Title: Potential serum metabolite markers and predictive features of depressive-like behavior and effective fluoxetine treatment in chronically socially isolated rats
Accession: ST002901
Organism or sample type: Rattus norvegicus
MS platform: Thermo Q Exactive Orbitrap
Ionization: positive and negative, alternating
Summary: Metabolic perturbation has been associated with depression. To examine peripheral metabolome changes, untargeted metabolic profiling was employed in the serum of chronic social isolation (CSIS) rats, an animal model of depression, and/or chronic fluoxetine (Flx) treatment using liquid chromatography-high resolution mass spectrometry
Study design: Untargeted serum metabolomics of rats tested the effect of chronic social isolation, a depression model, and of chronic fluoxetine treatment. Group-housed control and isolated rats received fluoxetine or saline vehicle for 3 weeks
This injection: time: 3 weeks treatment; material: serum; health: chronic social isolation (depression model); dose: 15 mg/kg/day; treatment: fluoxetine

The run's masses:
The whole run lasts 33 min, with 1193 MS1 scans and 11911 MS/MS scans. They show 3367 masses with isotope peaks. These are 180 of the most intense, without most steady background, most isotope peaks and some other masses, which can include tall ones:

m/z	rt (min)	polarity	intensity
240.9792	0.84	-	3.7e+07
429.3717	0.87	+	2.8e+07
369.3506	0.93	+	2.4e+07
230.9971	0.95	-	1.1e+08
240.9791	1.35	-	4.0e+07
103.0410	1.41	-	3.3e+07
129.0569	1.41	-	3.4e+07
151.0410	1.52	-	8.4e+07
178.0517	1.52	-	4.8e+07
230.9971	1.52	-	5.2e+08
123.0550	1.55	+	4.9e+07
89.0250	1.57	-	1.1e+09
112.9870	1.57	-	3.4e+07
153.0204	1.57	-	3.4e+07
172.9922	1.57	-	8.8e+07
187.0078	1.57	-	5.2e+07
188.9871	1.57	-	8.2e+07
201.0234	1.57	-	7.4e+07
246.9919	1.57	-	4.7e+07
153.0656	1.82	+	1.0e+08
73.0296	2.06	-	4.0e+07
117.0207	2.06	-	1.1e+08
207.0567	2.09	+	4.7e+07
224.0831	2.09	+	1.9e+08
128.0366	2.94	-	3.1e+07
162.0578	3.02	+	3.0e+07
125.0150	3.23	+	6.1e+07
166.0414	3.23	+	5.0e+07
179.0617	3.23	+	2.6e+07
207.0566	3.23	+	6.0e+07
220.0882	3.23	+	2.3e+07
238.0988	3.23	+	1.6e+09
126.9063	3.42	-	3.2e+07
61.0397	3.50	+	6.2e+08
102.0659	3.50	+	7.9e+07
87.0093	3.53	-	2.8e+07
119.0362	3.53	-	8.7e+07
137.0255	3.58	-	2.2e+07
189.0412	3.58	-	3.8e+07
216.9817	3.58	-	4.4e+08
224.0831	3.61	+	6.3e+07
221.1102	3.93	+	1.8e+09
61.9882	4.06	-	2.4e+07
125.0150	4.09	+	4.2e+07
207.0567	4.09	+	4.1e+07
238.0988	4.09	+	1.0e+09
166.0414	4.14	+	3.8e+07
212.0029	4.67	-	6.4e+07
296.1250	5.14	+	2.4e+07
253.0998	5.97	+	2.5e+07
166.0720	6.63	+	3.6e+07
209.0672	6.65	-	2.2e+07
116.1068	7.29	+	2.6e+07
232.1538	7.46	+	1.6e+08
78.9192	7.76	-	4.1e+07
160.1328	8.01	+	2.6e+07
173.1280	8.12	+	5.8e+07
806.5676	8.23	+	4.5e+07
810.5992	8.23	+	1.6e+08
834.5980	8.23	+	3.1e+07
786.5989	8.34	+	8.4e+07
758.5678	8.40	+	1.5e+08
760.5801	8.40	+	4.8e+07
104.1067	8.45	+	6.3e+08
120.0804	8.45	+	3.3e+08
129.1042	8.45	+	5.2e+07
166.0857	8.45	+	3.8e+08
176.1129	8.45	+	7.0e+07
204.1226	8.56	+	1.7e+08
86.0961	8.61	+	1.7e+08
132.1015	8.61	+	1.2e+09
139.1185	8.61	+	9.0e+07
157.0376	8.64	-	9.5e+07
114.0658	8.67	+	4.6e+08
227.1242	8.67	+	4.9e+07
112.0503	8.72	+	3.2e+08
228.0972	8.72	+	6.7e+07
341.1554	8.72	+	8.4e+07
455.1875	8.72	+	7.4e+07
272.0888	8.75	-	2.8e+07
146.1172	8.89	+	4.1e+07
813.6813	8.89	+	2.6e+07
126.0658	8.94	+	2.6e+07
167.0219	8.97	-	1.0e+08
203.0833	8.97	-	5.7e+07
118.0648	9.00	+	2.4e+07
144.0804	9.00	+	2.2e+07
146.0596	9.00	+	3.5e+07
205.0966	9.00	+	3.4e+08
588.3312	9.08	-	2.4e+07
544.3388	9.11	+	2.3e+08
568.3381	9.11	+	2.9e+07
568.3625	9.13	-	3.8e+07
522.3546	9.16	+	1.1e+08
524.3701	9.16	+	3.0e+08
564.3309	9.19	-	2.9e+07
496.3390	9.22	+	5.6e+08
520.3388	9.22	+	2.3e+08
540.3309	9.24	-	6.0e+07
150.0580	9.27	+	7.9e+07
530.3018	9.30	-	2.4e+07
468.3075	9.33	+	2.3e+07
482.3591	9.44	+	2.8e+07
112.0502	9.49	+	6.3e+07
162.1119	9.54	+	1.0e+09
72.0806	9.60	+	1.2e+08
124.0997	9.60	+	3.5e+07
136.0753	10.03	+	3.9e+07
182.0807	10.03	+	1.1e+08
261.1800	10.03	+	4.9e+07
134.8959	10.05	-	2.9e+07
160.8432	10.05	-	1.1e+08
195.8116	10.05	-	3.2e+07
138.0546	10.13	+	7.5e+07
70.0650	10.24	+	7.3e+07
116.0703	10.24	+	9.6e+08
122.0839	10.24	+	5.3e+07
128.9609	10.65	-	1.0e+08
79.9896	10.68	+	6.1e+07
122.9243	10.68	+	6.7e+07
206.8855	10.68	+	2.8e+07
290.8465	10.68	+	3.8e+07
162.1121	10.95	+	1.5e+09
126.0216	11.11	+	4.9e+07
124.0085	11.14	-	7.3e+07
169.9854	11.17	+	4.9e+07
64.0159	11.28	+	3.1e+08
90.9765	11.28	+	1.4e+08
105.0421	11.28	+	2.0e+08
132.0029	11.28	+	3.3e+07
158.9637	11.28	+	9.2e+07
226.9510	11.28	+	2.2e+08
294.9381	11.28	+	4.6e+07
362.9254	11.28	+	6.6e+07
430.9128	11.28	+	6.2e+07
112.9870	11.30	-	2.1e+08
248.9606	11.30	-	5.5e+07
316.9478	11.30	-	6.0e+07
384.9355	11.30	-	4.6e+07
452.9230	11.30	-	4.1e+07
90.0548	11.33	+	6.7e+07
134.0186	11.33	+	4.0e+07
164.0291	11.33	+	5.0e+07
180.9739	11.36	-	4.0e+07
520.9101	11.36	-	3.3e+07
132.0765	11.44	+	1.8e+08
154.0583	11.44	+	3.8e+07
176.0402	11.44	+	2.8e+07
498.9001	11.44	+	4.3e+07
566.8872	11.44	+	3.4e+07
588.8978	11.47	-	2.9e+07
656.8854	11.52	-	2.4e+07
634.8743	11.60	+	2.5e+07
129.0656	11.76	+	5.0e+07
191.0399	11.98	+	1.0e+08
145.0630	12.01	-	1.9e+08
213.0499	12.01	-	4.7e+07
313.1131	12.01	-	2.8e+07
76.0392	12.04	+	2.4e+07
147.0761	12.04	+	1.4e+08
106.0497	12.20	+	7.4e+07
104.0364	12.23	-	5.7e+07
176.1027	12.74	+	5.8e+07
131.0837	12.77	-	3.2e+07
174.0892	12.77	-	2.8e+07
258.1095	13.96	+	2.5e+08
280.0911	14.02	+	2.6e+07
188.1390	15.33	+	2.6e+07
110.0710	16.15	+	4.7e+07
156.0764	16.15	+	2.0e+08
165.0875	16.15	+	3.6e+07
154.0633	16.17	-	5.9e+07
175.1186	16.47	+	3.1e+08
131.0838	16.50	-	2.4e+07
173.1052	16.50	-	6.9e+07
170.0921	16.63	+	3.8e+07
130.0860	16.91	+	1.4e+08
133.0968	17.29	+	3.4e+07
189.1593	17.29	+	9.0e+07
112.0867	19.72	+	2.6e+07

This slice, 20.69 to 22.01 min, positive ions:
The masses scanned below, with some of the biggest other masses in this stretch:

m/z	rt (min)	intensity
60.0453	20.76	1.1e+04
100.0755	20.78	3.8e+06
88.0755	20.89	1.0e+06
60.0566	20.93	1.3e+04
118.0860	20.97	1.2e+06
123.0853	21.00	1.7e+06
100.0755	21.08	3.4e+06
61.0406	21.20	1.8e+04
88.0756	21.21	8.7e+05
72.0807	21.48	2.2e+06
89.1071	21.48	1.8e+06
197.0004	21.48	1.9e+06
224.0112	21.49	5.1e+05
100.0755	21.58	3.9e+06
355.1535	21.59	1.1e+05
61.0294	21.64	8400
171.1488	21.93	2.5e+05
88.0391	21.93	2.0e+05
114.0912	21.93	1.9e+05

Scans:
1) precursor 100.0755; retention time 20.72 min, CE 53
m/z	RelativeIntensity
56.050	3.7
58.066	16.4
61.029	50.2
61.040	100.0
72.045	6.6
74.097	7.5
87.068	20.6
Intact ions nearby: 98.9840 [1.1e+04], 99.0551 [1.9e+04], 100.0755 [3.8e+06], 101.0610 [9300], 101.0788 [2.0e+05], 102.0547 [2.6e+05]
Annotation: The ion is C5H10NO+. Much of the strong signal is not assigned to this ion.

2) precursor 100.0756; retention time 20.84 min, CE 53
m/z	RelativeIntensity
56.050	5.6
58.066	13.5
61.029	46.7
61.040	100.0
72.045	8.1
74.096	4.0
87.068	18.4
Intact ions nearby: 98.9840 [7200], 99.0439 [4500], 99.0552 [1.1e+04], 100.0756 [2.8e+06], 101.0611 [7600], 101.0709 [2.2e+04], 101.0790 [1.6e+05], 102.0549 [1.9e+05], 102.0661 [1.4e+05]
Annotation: The ion is C5H10NO+. Much of the strong signal is not assigned to this ion.

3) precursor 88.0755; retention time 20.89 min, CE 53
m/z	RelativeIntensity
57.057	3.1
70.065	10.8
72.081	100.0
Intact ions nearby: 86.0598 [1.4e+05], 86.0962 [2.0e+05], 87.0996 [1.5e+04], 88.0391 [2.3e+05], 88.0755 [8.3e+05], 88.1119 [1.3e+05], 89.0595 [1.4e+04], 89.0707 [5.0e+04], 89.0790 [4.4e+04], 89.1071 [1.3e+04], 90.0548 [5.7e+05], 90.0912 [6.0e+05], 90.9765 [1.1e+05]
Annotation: C4H10NO+; most likely C4H9NO as [M+H]+. No structure assigned.

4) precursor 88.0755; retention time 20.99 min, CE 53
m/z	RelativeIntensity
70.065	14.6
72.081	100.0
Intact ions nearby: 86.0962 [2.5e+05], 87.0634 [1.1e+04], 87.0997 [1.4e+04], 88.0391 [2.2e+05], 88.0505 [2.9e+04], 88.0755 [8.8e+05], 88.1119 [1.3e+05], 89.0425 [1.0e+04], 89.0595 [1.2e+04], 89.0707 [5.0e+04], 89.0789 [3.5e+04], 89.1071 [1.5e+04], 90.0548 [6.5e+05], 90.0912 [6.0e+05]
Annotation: The ion is C4H10NO+.

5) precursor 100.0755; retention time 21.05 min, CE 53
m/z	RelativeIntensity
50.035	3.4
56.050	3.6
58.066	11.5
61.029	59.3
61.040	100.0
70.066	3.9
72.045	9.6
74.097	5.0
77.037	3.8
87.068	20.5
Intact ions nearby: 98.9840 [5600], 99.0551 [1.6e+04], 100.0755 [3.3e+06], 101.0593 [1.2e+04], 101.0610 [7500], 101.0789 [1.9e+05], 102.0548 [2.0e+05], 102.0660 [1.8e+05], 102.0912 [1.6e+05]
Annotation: The ion is C5H10NO+. Much of the strong signal is not assigned to this ion.

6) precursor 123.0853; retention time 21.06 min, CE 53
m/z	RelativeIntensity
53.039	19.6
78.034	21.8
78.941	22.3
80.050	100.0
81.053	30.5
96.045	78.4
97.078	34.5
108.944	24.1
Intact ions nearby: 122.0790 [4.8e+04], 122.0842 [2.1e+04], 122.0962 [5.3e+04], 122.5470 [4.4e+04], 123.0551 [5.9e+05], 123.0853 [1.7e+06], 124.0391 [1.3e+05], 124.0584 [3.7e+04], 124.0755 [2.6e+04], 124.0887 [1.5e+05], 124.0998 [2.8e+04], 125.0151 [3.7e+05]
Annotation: Not annotated.

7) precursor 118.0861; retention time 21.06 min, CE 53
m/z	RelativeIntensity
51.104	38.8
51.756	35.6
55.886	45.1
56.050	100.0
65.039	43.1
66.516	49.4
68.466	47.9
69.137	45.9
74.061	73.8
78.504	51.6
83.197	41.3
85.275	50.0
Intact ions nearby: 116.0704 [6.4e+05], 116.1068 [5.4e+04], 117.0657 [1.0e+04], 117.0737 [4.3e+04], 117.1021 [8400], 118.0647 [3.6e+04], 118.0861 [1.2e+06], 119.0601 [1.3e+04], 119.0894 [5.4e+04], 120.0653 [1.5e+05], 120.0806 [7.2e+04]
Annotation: The ion is C5H12NO2+. Much of the strong signal is not assigned to this ion.

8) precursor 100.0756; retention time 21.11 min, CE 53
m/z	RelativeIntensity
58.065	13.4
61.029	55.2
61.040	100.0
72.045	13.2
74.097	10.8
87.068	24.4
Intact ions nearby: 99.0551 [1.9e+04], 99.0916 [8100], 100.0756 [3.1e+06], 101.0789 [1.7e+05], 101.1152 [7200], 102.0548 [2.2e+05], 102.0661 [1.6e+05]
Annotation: The ion is C5H10NO+. Much of the strong signal is not assigned to this ion.

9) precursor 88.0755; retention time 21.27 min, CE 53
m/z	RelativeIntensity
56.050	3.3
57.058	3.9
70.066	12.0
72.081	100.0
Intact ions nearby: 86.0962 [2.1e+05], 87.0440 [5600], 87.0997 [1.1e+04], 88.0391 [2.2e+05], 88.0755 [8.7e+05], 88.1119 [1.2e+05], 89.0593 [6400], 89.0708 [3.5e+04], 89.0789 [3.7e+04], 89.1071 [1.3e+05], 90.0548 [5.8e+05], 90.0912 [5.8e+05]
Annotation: C4H10NO+; most likely C4H9NO as [M+H]+. No structure assigned.

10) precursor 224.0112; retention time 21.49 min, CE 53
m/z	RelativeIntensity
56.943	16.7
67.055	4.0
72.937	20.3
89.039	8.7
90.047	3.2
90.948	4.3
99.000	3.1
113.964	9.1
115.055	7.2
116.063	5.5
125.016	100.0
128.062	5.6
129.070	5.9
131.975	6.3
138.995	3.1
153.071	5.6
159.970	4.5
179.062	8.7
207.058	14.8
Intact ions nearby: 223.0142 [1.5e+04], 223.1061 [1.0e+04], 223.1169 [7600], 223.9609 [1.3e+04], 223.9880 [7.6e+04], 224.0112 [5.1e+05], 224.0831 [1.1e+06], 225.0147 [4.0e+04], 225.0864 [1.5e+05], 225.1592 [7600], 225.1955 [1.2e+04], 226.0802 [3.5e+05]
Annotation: Not annotated. The spectrum may be mixed.

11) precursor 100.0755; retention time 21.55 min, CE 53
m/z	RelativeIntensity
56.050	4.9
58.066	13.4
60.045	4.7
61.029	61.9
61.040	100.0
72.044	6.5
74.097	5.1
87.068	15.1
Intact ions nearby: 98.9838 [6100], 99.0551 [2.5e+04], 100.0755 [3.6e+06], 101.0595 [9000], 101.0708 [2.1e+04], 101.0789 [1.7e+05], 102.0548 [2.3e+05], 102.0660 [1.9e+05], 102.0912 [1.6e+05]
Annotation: The ion is C5H10NO+. Much of the strong signal is not assigned to this ion.

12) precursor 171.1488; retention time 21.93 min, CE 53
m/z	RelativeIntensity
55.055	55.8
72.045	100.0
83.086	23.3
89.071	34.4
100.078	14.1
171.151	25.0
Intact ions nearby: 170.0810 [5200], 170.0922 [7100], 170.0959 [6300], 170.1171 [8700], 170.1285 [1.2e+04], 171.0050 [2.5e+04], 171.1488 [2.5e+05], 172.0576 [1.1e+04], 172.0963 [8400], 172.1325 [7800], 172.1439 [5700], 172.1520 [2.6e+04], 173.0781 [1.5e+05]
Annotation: Tentatively 3-Cyclohexyl-1,1-dimethylurea, CN(C)C(=O)NC1CCCCC1 (C9H18N2O, [M+H]+). Confidence 0.52.
Peak assignments:
  171.151: precursor
  89.071: C3H9N2O+ (loss of C6H10)
  83.086: C6H11+ (loss of C3H8N2O)
  72.045: C3H6NO+ (loss of C6H13N)
  55.055: C4H7+
Possible structures for C9H18N2O [M+H]+ (probability):
  3-Cyclohexyl-1,1-dimethylurea, CN(C)C(=O)NC1CCCCC1 52%
  not listed 48%

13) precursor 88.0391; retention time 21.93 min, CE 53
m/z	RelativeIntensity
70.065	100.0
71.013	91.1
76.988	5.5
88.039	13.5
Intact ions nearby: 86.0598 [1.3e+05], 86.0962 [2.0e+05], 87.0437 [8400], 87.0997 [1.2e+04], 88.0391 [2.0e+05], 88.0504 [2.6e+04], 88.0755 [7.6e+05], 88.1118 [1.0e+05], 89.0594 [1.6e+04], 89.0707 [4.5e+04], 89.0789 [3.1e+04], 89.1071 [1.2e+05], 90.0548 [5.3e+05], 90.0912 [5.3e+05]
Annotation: The ion is C3H6NO2+. The spectrum may be mixed.

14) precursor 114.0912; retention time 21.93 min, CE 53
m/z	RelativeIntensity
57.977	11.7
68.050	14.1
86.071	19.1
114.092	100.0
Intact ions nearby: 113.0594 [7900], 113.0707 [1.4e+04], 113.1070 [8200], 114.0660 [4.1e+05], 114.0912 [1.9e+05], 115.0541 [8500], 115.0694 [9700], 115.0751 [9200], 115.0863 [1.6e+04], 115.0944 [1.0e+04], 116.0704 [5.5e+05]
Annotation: Ion formula probably C6H12NO+. The spectrum may be mixed.

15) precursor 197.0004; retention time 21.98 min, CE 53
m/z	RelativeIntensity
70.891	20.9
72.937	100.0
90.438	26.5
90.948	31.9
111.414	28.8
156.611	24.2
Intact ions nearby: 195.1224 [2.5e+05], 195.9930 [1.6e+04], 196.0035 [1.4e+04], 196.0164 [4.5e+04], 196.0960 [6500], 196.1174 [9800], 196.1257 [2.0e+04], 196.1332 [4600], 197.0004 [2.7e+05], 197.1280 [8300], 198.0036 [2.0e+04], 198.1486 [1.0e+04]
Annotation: Likely inorganic or metal-containing ion. A better scan would help confirm this. Confidence 0.78.

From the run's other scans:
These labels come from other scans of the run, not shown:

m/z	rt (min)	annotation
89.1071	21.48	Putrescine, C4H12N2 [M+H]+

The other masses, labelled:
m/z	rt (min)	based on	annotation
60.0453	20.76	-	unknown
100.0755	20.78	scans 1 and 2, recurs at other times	probably C5H10NO+ (the spectrum may be mixed) (perhaps background, or a peak's tail)
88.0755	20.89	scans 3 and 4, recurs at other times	probably C4H9NO [M+H]+ (perhaps background, or a peak's tail)
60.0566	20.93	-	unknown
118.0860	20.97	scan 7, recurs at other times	probably C5H12NO2+ (the spectrum may be mixed) (perhaps background, or a peak's tail)
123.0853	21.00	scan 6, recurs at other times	unknown (perhaps background, or a peak's tail)
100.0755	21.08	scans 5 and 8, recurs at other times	probably C5H10NO+ (the spectrum may be mixed) (perhaps background, or a peak's tail)
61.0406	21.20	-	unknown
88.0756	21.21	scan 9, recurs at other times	probably C4H9NO [M+H]+ (perhaps background, or a peak's tail)
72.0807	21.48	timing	probably [M+H-NH3]+ of the molecule that gives 89.1071 (Putrescine)
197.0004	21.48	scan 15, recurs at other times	probably an inorganic or metal-containing ion (perhaps background, or a peak's tail)
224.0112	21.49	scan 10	unknown
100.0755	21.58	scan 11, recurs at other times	probably C5H10NO+ (the spectrum may be mixed) (perhaps background, or a peak's tail)
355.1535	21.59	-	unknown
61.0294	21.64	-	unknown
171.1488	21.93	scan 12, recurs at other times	tentatively 3-Cyclohexyl-1,1-dimethylurea, C9H18N2O [M+H]+ (perhaps background, or a peak's tail)
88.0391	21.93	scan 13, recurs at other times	probably C3H6NO2+ (the spectrum may be mixed) (perhaps background, or a peak's tail)
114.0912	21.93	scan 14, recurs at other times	tentatively C6H12NO+ (the spectrum may be mixed) (perhaps background, or a peak's tail)

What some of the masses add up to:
- At 21.48 min, 2 masses probably come from one molecule, Putrescine (C4H12N2): 89.1071 [M+H]+ and 72.0807 [M+H-NH3]+.